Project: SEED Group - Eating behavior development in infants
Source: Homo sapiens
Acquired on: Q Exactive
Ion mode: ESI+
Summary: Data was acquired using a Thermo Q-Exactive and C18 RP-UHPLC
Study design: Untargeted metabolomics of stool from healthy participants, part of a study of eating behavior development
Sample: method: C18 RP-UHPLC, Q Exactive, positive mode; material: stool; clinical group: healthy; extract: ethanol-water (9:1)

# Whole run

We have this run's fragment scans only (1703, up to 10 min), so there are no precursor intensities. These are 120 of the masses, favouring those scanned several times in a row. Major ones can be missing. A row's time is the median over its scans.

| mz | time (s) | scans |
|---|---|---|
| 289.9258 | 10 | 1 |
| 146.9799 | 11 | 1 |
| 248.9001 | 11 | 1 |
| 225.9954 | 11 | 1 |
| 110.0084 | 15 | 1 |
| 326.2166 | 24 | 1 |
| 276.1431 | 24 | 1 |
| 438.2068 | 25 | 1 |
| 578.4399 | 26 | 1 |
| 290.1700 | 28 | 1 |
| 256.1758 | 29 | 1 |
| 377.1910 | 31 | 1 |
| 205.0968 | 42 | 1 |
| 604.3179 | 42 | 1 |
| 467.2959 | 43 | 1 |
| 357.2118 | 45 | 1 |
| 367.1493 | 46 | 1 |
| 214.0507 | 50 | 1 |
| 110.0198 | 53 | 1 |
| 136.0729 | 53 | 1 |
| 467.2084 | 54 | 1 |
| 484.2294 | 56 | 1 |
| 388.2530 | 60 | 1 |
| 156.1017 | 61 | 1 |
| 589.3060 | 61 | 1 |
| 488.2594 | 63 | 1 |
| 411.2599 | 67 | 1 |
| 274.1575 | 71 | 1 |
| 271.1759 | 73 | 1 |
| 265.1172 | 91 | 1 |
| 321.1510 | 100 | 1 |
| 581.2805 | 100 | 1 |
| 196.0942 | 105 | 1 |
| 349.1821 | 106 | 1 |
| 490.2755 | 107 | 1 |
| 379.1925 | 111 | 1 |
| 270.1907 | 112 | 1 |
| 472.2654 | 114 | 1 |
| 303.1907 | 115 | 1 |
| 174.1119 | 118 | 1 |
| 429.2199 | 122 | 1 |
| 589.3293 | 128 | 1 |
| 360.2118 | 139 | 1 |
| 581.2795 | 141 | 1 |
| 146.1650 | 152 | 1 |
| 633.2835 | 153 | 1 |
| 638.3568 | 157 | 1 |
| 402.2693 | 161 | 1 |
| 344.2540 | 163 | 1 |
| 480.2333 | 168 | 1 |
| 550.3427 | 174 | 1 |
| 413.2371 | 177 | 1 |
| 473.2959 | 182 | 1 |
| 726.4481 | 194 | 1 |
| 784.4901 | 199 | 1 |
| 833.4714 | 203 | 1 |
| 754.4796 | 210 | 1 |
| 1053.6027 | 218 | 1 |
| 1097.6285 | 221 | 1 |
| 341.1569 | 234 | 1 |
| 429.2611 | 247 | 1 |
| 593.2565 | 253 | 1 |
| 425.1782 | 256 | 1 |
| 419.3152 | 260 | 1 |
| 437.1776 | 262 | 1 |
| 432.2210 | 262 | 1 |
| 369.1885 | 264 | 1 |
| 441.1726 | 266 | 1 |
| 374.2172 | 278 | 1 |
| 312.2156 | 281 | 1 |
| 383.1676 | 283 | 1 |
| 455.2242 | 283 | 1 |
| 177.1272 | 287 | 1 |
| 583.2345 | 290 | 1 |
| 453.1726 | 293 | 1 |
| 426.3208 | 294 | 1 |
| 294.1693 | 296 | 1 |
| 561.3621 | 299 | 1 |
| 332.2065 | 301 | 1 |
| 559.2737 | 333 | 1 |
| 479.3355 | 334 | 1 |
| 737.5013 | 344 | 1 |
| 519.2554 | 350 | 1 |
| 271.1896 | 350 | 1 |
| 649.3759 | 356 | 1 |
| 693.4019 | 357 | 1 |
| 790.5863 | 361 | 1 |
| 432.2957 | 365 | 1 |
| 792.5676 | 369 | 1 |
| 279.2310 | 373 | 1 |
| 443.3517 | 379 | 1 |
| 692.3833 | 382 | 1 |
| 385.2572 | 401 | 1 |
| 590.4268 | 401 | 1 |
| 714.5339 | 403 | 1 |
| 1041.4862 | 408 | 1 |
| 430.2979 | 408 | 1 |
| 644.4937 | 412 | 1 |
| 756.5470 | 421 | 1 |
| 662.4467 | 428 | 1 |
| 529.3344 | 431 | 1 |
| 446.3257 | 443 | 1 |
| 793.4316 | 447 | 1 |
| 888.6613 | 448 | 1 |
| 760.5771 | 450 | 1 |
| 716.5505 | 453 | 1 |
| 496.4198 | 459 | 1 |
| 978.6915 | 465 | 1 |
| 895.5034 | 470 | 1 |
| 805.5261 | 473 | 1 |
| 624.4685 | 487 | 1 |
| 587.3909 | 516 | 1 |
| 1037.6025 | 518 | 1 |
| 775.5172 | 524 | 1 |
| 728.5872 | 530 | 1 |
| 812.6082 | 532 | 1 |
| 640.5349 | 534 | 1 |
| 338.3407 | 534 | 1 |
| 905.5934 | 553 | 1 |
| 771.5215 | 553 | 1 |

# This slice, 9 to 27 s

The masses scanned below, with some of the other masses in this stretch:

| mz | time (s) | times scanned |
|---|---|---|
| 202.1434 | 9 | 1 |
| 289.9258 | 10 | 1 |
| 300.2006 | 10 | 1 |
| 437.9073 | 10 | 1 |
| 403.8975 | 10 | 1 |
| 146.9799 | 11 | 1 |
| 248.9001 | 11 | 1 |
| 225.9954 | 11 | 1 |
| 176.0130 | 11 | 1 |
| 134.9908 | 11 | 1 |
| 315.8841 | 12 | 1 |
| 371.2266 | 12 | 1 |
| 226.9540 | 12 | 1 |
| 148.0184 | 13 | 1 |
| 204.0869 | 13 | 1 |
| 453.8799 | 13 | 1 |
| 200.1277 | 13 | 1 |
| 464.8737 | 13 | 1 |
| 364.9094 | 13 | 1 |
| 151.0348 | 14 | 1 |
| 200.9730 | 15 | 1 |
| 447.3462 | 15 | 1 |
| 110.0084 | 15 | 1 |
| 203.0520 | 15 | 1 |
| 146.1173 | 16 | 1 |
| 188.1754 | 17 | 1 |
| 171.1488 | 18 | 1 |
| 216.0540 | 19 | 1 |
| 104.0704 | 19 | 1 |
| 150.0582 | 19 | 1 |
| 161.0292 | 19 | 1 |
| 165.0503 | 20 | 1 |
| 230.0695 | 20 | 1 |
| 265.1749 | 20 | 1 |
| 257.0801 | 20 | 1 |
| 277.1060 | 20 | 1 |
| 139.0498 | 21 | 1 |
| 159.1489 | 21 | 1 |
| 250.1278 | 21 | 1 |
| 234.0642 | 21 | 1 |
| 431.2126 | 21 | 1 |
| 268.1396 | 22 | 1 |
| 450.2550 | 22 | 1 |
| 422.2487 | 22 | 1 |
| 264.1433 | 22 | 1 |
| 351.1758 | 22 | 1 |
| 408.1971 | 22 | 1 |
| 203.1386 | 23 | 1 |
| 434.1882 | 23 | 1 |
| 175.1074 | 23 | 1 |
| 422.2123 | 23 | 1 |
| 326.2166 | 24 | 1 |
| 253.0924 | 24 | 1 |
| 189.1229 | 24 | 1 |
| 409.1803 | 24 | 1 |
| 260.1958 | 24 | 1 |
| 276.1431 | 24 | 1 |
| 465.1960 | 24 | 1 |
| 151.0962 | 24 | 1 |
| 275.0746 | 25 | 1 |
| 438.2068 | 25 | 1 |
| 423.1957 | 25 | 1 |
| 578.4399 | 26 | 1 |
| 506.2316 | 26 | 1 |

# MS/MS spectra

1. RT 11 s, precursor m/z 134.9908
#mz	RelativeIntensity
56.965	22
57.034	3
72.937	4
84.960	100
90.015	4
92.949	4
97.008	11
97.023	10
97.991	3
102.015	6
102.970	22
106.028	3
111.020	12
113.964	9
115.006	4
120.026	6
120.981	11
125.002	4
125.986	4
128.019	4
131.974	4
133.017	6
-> Reads as inorganic or metal-containing ion. A better scan would help confirm this.

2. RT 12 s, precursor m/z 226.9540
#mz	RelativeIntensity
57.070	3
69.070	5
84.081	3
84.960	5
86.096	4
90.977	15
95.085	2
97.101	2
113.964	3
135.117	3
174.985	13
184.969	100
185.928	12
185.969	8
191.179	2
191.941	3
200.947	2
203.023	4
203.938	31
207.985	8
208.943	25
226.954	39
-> Reads as salt cluster ion.

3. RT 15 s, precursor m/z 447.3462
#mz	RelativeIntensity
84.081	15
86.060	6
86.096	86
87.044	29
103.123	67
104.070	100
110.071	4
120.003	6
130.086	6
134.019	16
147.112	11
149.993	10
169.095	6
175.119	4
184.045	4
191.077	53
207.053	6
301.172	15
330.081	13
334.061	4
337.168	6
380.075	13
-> By mass alone: 147.112 C6H15N2O2+, 104.070 C4H10NO2+, 103.123 C5H15N2+, 87.044 C4H7O2+, 86.096 C5H12N+, 86.060 C4H8NO+, 84.081 C5H10N+. Formula: undetermined. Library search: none.

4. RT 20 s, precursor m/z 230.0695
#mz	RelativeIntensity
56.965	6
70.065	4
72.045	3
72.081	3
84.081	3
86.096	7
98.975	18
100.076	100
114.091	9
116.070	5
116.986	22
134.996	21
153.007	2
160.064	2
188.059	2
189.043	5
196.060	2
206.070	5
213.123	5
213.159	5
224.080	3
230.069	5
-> By mass alone: 116.070 C5H10NO2+, 86.096 C5H12N+. Formula candidates: C10H13KN3O+, score 0.15. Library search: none.

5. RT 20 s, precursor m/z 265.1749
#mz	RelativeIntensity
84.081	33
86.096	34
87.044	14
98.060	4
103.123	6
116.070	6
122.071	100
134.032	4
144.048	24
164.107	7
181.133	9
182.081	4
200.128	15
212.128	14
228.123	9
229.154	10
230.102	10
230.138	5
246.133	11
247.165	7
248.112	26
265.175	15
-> Ion C11H25N2O5+, likely [M+H]+ of C11H24N2O5; structure open. Some main peaks are unassigned, so the spectrum may be mixed.

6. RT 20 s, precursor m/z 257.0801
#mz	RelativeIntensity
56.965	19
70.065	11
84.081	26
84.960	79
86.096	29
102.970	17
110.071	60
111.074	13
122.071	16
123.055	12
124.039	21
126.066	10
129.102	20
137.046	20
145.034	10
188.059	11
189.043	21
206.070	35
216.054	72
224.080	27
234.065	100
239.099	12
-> By mass alone: 86.096 C5H12N+, 84.081 C5H10N+, 70.065 C4H8N+. Formula: undetermined. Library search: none.

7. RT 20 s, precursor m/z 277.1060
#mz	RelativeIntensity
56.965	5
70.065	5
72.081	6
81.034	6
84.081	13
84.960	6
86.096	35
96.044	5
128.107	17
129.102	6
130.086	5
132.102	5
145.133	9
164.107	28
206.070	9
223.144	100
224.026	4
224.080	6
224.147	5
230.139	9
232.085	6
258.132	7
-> By mass alone: 86.096 C5H12N+, 84.081 C5H10N+, 72.081 C4H10N+, 70.065 C4H8N+. Formula: undetermined. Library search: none.

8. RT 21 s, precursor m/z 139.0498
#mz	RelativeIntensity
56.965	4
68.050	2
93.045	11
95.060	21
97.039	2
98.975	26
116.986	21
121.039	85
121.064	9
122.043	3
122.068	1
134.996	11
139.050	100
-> [M+H]+ of C6H6N2O2, probably Urocanic acid, O=C(O)C=Cc1cnc[nH]1. Class: Azoles.
Assigned peaks: 139.050: C6H7N2O2+ precursor | 121.039: C6H5N2O+ loss of H2O | 95.060: C5H7N2+ loss of CO2 | 93.045: C5H5N2+ loss of CH2O2
Candidates for C6H6N2O2 [M+H]+, with the chance of each: Urocanic acid, O=C(O)C=Cc1cnc[nH]1 0.81 | something else 0.19

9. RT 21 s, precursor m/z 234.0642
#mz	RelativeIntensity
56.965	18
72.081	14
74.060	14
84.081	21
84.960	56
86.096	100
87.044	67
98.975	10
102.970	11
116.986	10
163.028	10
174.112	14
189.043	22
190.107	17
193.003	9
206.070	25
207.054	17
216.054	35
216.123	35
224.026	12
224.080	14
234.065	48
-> Precursor loses H2O to 216.054, HCN to 207.054, CO to 206.070, CH3NO to 189.043. By mass alone: 87.044 C4H7O2+, 86.096 C5H12N+, 84.081 C5H10N+, 74.060 C3H8NO+, 72.081 C4H10N+. Formula: undetermined. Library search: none.

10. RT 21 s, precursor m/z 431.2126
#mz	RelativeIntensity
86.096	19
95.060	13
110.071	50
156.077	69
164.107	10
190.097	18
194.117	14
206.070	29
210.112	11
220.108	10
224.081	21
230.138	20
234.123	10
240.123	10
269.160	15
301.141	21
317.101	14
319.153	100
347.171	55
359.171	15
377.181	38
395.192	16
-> Ion C18H31N4O8+, likely [M+H]+ of C18H30N4O8; structure open. Class: Carboxylic acids and derivatives.
Assigned peaks: 395.192: C18H27N4O6+ loss of 2 H2O | 377.181: C18H25N4O5+ loss of 3 H2O | 319.153: C16H21N3O4+• | 317.101: C15H15N3O5+• | 301.141: C13H21N2O6+ | 269.160: C12H21N4O3+ | 240.123: C12H18NO4+ | 234.123: C12H16N3O2+ | 230.138: C11H20NO4+ | 224.081: C13H10N3O+ | 220.108: C11H14N3O2+ | 210.112: C11H16NO3+ | 194.117: C11H16NO2+ | 190.097: C10H12N3O+ | 164.107: C10H14NO+ | 156.077: C6H10N3O2+ | 110.071: C5H8N3+ | 95.060: C5H7N2+ | 86.096: C5H12N+
Candidates for C18H30N4O8 [M+H]+, with the chance of each: CC(C)CC(NCC(=O)C(O)C(O)C(O)CO)C(=O)NC(Cc1cnc[nH]1)C(=O)O (in silico) 0.06 | CCC(C)C(NCC(=O)C(O)C(O)C(O)CO)C(=O)NC(Cc1cnc[nH]1)C(=O)O (in silico) 0.04 | something else 0.90

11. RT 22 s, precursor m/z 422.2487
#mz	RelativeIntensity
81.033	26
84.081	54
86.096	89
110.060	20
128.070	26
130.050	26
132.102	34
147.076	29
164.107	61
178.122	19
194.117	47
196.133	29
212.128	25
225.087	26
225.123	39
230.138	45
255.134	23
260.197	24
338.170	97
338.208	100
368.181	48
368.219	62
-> Ion C18H36N3O8+, likely [M+H]+ of C18H35N3O8; structure open. A better scan would help confirm this.
Assigned peaks: 368.219: C18H30N3O5+ loss of 3 H2O | 338.208: C17H28N3O4+ | 338.170: C16H24N3O5+ | 260.197: C12H26N3O3+ | 230.138: C11H20NO4+ | 225.123: C11H17N2O3+ | 225.087: C10H13N2O4+ | 212.128: C11H18NO3+ | 196.133: C11H18NO2+ | 194.117: C11H16NO2+ | 178.122: C11H16NO+ | 164.107: C10H14NO+ | 147.076: C5H11N2O3+ | 132.102: C6H14NO2+ | 130.050: C5H8NO3+ | 128.070: C6H10NO2+ | 110.060: C6H8NO+ | 86.096: C5H12N+ | 84.081: C5H10N+ | 81.033: C5H5O+

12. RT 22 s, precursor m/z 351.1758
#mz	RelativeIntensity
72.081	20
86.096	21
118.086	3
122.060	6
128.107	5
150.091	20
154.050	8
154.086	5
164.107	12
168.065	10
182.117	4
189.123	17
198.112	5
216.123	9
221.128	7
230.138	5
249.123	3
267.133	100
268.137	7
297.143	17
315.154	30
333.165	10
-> Ion C14H27N2O8+, likely [M+H]+ of C14H26N2O8; structure open.
Assigned peaks: 333.165: C14H25N2O7+ loss of H2O | 315.154: C14H23N2O6+ loss of 2 H2O | 297.143: C14H21N2O5+ loss of 3 H2O | 267.133: C13H19N2O4+ | 230.138: C11H20NO4+ | 221.128: C12H17N2O2+ | 216.123: C10H18NO4+ | 198.112: C10H16NO3+ | 189.123: C8H17N2O3+ | 168.065: C8H10NO3+ | 164.107: C10H14NO+ | 154.086: C8H12NO2+ | 154.050: C7H8NO3+ | 150.091: C9H12NO+ | 128.107: C7H14NO+ | 122.060: C7H8NO+ | 86.096: C5H12N+ | 72.081: C4H10N+
Candidates for C14H26N2O8 [M+H]+, with the chance of each: CC(=O)NC(CCCCNCC(=O)C(O)C(O)C(O)CO)C(=O)O (in silico) 0.12 | CC(=O)NC(CCCCNCC1(O)OCC(O)C(O)C1O)C(=O)O 0.05 | something else 0.83

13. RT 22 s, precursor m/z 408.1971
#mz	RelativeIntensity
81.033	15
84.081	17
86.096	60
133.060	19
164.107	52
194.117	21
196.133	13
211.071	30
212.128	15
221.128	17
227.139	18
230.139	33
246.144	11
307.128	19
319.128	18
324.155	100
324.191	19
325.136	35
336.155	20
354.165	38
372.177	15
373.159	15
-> Ion C16H30N3O9+, likely [M+H]+ of C16H29N3O9; structure open. Class: Carboxylic acids and derivatives.
Assigned peaks: 373.159: C16H25N2O8+ loss of H2O + NH3 | 372.177: C16H26N3O7+ loss of 2 H2O | 354.165: C16H24N3O6+ loss of 3 H2O | 336.155: C16H22N3O5+ | 324.155: C15H22N3O5+ | 319.128: C16H19N2O5+ | 307.128: C15H19N2O5+ | 246.144: C10H20N3O4+ | 230.139: C11H20NO4+ | 227.139: C11H19N2O3+ | 221.128: C12H17N2O2+ | 212.128: C11H18NO3+ | 211.071: C9H11N2O4+ | 196.133: C11H18NO2+ | 194.117: C11H16NO2+ | 164.107: C10H14NO+ | 133.060: C4H9N2O3+ | 86.096: C5H12N+ | 84.081: C5H10N+ | 81.033: C5H5O+
Candidates for C16H29N3O9 [M+H]+, with the chance of each: CCC(C)C(NCC1(O)OCC(O)C(O)C1O)C(=O)NC(CC(N)=O)C(=O)O 0.10 | CC(C)CC(NCC(=O)C(O)C(O)C(O)CO)C(=O)NC(CC(N)=O)C(=O)O (in silico) 0.07 | something else 0.83

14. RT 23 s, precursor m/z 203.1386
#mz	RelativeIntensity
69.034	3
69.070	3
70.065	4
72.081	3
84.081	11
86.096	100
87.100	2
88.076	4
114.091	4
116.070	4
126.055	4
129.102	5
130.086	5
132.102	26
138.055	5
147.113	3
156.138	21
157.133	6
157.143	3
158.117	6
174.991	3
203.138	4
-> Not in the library, but it fragments like Gly-Ile (CCC(C)C(NC(=O)CN)C(=O)O) offset by +14.0157 = +CH2. Formula C9H18N2O3, [M+H]+. The scaffold is a hypothesis.
Assigned peaks: 203.138: C9H19N2O3+ precursor | 158.117: C8H16NO2+ loss of CH3NO | 157.133: C8H17N2O+ loss of CH2O2 | 147.113: C6H15N2O2+ loss of C3H4O | 132.102: C6H14NO2+ loss of C3H5NO | 130.086: C6H12NO2+ loss of C3H7NO | 129.102: C6H13N2O+ loss of C3H6O2 | 116.070: C5H10NO2+ loss of C4H9NO | 88.076: C4H10NO+ | 86.096: C5H12N+ | 84.081: C5H10N+ | 72.081: C4H10N+ | 70.065: C4H8N+ | 69.070: C5H9+

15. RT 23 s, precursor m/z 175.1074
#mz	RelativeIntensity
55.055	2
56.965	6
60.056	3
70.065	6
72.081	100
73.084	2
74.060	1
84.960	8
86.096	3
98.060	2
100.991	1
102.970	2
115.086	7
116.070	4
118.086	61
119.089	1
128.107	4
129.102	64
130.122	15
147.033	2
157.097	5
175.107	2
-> Level 2: Gly-Val | C7H14N2O3 | [M+H]+ | CC(C)C(NC(=O)CN)C(=O)O Could also be CC(CC(N)=O)NC(C)C(=O)O. Belongs to Organic acids and derivatives / Carboxylic acids and derivatives.
Assigned peaks: 175.107: C7H15N2O3+ precursor | 157.097: C7H13N2O2+ loss of H2O | 129.102: C6H13N2O+ loss of CH2O2 | 118.086: C5H12NO2+ loss of C2H3NO | 116.070: C5H10NO2+ loss of C2H5NO | 115.086: C5H11N2O+ loss of C2H4O2 | 98.060: C5H8NO+ loss of C2H7NO2 | 86.096: C5H12N+ loss of C2H3NO3 | 72.081: C4H10N+ | 70.065: C4H8N+ | 55.055: C4H7+

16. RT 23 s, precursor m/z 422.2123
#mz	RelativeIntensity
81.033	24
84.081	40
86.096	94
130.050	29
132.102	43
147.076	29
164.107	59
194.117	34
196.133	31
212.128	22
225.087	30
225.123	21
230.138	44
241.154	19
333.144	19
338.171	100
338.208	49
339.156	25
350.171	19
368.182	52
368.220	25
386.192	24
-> Ion C17H32N3O9+, likely [M+H]+ of C17H31N3O9; structure open. A better scan would help confirm this.
Assigned peaks: 386.192: C17H28N3O7+ loss of 2 H2O | 368.182: C17H26N3O6+ loss of 3 H2O | 350.171: C17H24N3O5+ | 339.156: C16H23N2O6+ | 338.171: C16H24N3O5+ | 333.144: C17H21N2O5+ | 241.154: C12H21N2O3+ | 230.138: C11H20NO4+ | 225.123: C11H17N2O3+ | 225.087: C10H13N2O4+ | 212.128: C11H18NO3+ | 196.133: C11H18NO2+ | 194.117: C11H16NO2+ | 164.107: C10H14NO+ | 147.076: C5H11N2O3+ | 132.102: C6H14NO2+ | 130.050: C5H8NO3+ | 86.096: C5H12N+ | 84.081: C5H10N+ | 81.033: C5H5O+

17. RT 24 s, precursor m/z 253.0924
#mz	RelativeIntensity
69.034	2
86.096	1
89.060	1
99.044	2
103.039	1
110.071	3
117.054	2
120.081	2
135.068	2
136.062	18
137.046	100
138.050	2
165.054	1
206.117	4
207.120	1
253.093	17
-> Tentatively Deoxyinosine, O=c1[nH]cnc2c1ncn2C1CC(O)C(CO)O1 or a related isomer (C10H12N4O4, [M+H]+).
Assigned peaks: 253.093: C10H13N4O4+ precursor | 137.046: C5H5N4O+
Candidates for C10H12N4O4 [M+H]+, with the chance of each: Deoxyinosine, O=c1[nH]cnc2c1ncn2C1CC(O)C(CO)O1 0.17 | O=c1[nH]cnc2c1ncn2C1COC(CO)C1O 0.03 | something else 0.80

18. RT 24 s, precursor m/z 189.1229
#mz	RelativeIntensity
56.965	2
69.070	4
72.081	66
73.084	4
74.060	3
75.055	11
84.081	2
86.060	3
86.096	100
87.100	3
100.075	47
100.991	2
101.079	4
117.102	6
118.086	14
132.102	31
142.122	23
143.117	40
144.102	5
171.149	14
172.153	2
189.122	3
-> The ion is C8H17N2O3+. Class: Carboxylic acids and derivatives.
Assigned peaks: 189.122: C8H17N2O3+ precursor | 144.102: C7H14NO2+ loss of CH3NO | 143.117: C7H15N2O+ loss of CH2O2 | 132.102: C6H14NO2+ loss of C2H3NO | 118.086: C5H12NO2+ loss of C3H5NO | 117.102: C5H13N2O+ loss of C3H4O2 | 100.075: C5H10NO+ loss of C3H7NO2 | 86.096: C5H12N+ | 75.055: C2H7N2O+ | 72.081: C4H10N+

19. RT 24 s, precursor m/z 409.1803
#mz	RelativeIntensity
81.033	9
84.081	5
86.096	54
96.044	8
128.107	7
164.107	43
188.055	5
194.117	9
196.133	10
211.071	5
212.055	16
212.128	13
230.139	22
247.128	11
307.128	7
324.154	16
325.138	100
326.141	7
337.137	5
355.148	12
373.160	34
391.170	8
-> Ion C16H29N2O10+, likely [M+H]+ of C16H28N2O10; structure open. Class: Carboxylic acids and derivatives.
Assigned peaks: 391.170: C16H27N2O9+ loss of H2O | 373.160: C16H25N2O8+ loss of 2 H2O | 355.148: C16H23N2O7+ loss of 3 H2O | 325.138: C15H21N2O6+ | 307.128: C15H19N2O5+ | 247.128: C10H19N2O5+ | 230.139: C11H20NO4+ | 212.128: C11H18NO3+ | 212.055: C9H10NO5+ | 211.071: C9H11N2O4+ | 196.133: C11H18NO2+ | 194.117: C11H16NO2+ | 188.055: C7H10NO5+ | 164.107: C10H14NO+ | 128.107: C7H14NO+ | 96.044: C5H6NO+ | 86.096: C5H12N+ | 84.081: C5H10N+ | 81.033: C5H5O+
Candidates for C16H28N2O10 [M+H]+, with the chance of each: N-(1-deoxyfructos-1-yl)-isoleucyl-aspartate, CCC(C)C(NCC1(O)OCC(O)C(O)C1O)C(=O)NC(CC(=O)O)C(=O)O 0.24 | CC(C)CC(NCC(=O)C(O)C(O)C(O)CO)C(=O)NC(CC(=O)O)C(=O)O (in silico) 0.04 | something else 0.72

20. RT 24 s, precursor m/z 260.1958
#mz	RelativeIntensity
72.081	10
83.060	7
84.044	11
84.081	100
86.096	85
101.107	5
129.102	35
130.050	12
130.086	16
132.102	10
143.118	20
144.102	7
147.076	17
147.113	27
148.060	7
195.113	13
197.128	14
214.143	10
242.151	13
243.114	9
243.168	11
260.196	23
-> The ion is C12H26N3O3+. Class: Carboxylic acids and derivatives.
Assigned peaks: 260.196: C12H26N3O3+ precursor | 214.143: C11H20NO3+ loss of CH6N2 | 197.128: C10H17N2O2+ | 147.113: C6H15N2O2+ | 147.076: C5H11N2O3+ | 144.102: C7H14NO2+ | 143.118: C7H15N2O+ | 132.102: C6H14NO2+ | 130.086: C6H12NO2+ | 130.050: C5H8NO3+ | 129.102: C6H13N2O+ | 101.107: C5H13N2+ | 86.096: C5H12N+ | 84.081: C5H10N+ | 84.044: C4H6NO+ | 83.060: C4H7N2+ | 72.081: C4H10N+

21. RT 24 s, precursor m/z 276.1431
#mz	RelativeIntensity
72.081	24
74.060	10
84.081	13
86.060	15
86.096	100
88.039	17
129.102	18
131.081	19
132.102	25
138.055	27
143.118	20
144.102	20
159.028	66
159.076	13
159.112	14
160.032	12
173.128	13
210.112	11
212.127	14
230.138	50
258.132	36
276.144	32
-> The ion is C12H22NO6+. A better scan would help confirm this.
Assigned peaks: 276.144: C12H22NO6+ precursor | 258.132: C12H20NO5+ loss of H2O | 230.138: C11H20NO4+ loss of CH2O2 | 212.127: C11H18NO3+ loss of CH2O2 + H2O | 210.112: C11H16NO3+ | 144.102: C7H14NO2+ | 138.055: C7H8NO2+ | 132.102: C6H14NO2+ | 88.039: C3H6NO2+ | 86.096: C5H12N+ | 86.060: C4H8NO+ | 84.081: C5H10N+ | 74.060: C3H8NO+ | 72.081: C4H10N+
Candidates for C12H23NO7 [M+H-H2O]+, with the chance of each: CC(C)CC(NC(C=O)C(O)C(O)C(O)CO)C(=O)O 0.23 | CC(C)CC(NCC(=O)C(O)C(O)C(O)CO)C(=O)O 0.05 | something else 0.72

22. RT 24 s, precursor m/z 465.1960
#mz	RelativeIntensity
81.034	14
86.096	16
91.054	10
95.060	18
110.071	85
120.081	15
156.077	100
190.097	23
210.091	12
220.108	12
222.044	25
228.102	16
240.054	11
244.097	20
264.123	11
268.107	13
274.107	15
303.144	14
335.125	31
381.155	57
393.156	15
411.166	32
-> Ion C21H29N4O8+, likely [M+H]+ of C21H28N4O8; structure open. Class: Carboxylic acids and derivatives.
Assigned peaks: 411.166: C21H23N4O5+ loss of 3 H2O | 335.125: C16H19N2O6+ | 274.107: C15H16NO4+ | 268.107: C15H14N3O2+ | 264.123: C14H18NO4+ | 244.097: C14H14NO3+ | 228.102: C14H14NO2+ | 220.108: C11H14N3O2+ | 210.091: C14H12NO+ | 190.097: C10H12N3O+ | 156.077: C6H10N3O2+ | 120.081: C8H10N+ | 110.071: C5H8N3+ | 95.060: C5H7N2+ | 91.054: C7H7+ | 86.096: C5H12N+ | 81.034: C5H5O+
Candidates for C21H28N4O8 [M+H]+, with the chance of each: O=C(O)C(Cc1cnc[nH]1)NC(=O)C(Cc1ccccc1)NCC(=O)C(O)C(O)C(O)CO (in silico) 0.13 | something else 0.87

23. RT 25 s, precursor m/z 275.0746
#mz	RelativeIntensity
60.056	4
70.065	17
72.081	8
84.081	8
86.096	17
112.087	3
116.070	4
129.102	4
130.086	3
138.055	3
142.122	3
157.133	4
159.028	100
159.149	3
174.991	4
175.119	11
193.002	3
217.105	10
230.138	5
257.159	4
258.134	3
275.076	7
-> Elutes with scan 17, and together they fit one molecule, C10H12N4O4, as [M+H]+ there and [M+Na]+ here. [M+Na]+ of C10H12N4O4, probably Deoxyinosine, O=c1[nH]cnc2c1ncn2C1CC(O)C(CO)O1. Class: Purine nucleosides.
Assigned peaks: 275.076: C10H12N4NaO4+ precursor | 159.028: C5H4N4NaO+ | 84.081: C5H10N+ | 72.081: C4H10N+ | 70.065: C4H8N+
Candidates for C10H12N4O4 [M+Na]+, with the chance of each: Deoxyinosine, O=c1[nH]cnc2c1ncn2C1CC(O)C(CO)O1 0.70 | something else 0.30

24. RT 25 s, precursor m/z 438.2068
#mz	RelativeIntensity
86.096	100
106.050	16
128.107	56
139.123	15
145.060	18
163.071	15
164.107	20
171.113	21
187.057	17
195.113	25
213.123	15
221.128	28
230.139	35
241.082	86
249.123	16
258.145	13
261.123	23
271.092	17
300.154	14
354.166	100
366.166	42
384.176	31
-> Ion C17H32N3O10+, likely [M+H]+ of C17H31N3O10; structure open.
Assigned peaks: 384.176: C17H26N3O7+ loss of 3 H2O | 366.166: C17H24N3O6+ | 354.166: C16H24N3O6+ | 300.154: C13H22N3O5+ | 261.123: C14H17N2O3+ | 258.145: C11H20N3O4+ | 230.139: C11H20NO4+ | 221.128: C12H17N2O2+ | 213.123: C10H17N2O3+ | 195.113: C10H15N2O2+ | 171.113: C8H15N2O2+ | 164.107: C10H14NO+ | 163.071: C5H11N2O4+ | 145.060: C5H9N2O3+ | 139.123: C8H15N2+ | 128.107: C7H14NO+ | 106.050: C3H8NO3+ | 86.096: C5H12N+

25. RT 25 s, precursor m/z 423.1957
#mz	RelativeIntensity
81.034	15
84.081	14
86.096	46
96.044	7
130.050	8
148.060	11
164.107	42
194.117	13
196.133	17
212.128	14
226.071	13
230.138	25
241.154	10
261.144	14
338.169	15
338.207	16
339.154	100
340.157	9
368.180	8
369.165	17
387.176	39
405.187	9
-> Ion C17H31N2O10+, likely [M+H]+ of C17H30N2O10; structure open. Class: Carboxylic acids and derivatives.
Assigned peaks: 405.187: C17H29N2O9+ loss of H2O | 387.176: C17H27N2O8+ loss of 2 H2O | 369.165: C17H25N2O7+ loss of 3 H2O | 339.154: C16H23N2O6+ | 261.144: C11H21N2O5+ | 241.154: C12H21N2O3+ | 230.138: C11H20NO4+ | 226.071: C10H12NO5+ | 212.128: C11H18NO3+ | 196.133: C11H18NO2+ | 194.117: C11H16NO2+ | 164.107: C10H14NO+ | 148.060: C5H10NO4+ | 130.050: C5H8NO3+ | 96.044: C5H6NO+ | 86.096: C5H12N+ | 84.081: C5H10N+ | 81.034: C5H5O+
Candidates for C17H30N2O10 [M+H]+, with the chance of each: N-Fructosyl isoleucylglutamate, CCC(C)C(NCC1(O)OCC(O)C(O)C1O)C(=O)NC(CCC(=O)O)C(=O)O 0.14 | CC(C)CC(NCC(=O)C(O)C(O)C(O)CO)C(=O)NC(CCC(=O)O)C(=O)O (in silico) 0.10 | something else 0.76

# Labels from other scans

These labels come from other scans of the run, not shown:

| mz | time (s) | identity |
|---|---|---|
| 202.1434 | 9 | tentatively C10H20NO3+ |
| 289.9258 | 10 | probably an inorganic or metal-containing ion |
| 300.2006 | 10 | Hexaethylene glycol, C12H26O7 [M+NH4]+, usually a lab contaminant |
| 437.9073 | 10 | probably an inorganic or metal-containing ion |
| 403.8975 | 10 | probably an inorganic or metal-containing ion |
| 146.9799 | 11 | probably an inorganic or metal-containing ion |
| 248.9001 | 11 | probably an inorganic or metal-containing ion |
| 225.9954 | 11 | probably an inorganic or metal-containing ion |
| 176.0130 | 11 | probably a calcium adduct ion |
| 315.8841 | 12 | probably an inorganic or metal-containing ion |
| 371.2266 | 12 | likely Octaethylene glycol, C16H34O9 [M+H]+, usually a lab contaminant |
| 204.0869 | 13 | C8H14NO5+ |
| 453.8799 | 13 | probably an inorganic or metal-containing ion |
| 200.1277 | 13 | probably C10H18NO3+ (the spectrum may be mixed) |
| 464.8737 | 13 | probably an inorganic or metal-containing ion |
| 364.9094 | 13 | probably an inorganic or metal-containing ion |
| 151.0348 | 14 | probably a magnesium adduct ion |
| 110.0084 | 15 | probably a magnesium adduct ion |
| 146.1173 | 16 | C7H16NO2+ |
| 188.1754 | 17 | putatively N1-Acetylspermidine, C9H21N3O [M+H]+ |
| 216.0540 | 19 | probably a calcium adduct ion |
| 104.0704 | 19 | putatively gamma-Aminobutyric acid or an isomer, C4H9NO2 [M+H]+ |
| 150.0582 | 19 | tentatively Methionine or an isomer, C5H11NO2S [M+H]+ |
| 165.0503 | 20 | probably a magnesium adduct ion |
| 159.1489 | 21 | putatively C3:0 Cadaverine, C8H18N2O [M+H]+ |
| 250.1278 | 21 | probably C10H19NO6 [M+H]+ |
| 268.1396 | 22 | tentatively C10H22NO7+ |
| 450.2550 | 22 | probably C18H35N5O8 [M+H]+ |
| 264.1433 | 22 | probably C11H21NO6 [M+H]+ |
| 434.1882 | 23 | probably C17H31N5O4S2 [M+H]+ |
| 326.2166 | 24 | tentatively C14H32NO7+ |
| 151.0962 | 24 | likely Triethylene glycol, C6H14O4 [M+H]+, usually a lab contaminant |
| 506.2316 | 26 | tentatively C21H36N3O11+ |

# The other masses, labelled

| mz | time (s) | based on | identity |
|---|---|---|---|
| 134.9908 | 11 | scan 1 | probably an inorganic or metal-containing ion |
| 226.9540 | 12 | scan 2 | probably a salt cluster ion |
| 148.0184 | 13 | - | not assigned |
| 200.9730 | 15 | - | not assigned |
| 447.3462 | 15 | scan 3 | not assigned |
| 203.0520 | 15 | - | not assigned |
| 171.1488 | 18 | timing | probably [M+H-NH3]+ of the molecule that gives 188.1754 (putatively N1-Acetylspermidine) |
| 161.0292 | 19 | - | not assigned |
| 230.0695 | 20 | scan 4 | not assigned |
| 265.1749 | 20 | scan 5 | probably C11H24N2O5 [M+H]+ (the spectrum may be mixed) |
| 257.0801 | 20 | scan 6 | not assigned |
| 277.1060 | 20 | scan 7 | not assigned |
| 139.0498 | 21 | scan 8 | likely Urocanic acid, C6H6N2O2 [M+H]+ |
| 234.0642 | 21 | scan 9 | not assigned |
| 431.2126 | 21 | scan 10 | probably C18H30N4O8 [M+H]+ |
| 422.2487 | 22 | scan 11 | probably C18H35N3O8 [M+H]+ |
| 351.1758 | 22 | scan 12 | probably C14H26N2O8 [M+H]+ |
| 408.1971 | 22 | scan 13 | probably C16H29N3O9 [M+H]+ |
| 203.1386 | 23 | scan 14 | probably C9H18N2O3 [M+H]+ |
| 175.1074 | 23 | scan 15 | putatively Gly-Val or an isomer, C7H14N2O3 [M+H]+ |
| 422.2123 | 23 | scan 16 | probably C17H31N3O9 [M+H]+ |
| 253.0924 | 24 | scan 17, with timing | probably [M+H]+ of the molecule that gives 275.0746 (likely Deoxyinosine) |
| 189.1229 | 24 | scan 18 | C8H17N2O3+ |
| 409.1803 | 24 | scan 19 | probably C16H28N2O10 [M+H]+ |
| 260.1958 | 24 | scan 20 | C12H26N3O3+ |
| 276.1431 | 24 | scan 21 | probably C12H22NO6+ |
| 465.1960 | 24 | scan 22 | probably C21H28N4O8 [M+H]+ |
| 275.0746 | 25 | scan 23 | likely Deoxyinosine, C10H12N4O4 [M+Na]+ |
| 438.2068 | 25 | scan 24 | probably C17H31N3O10 [M+H]+ |
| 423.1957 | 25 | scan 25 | probably C17H30N2O10 [M+H]+ |
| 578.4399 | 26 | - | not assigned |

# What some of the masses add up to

- At 17 s, 2 masses probably come from one molecule, putatively N1-Acetylspermidine (C9H21N3O): 188.1754 [M+H]+ and 171.1488 [M+H-NH3]+.
- At 25 s, 2 masses probably come from one molecule, likely Deoxyinosine (C10H12N4O4): 275.0746 [M+Na]+ and 253.0924 [M+H]+.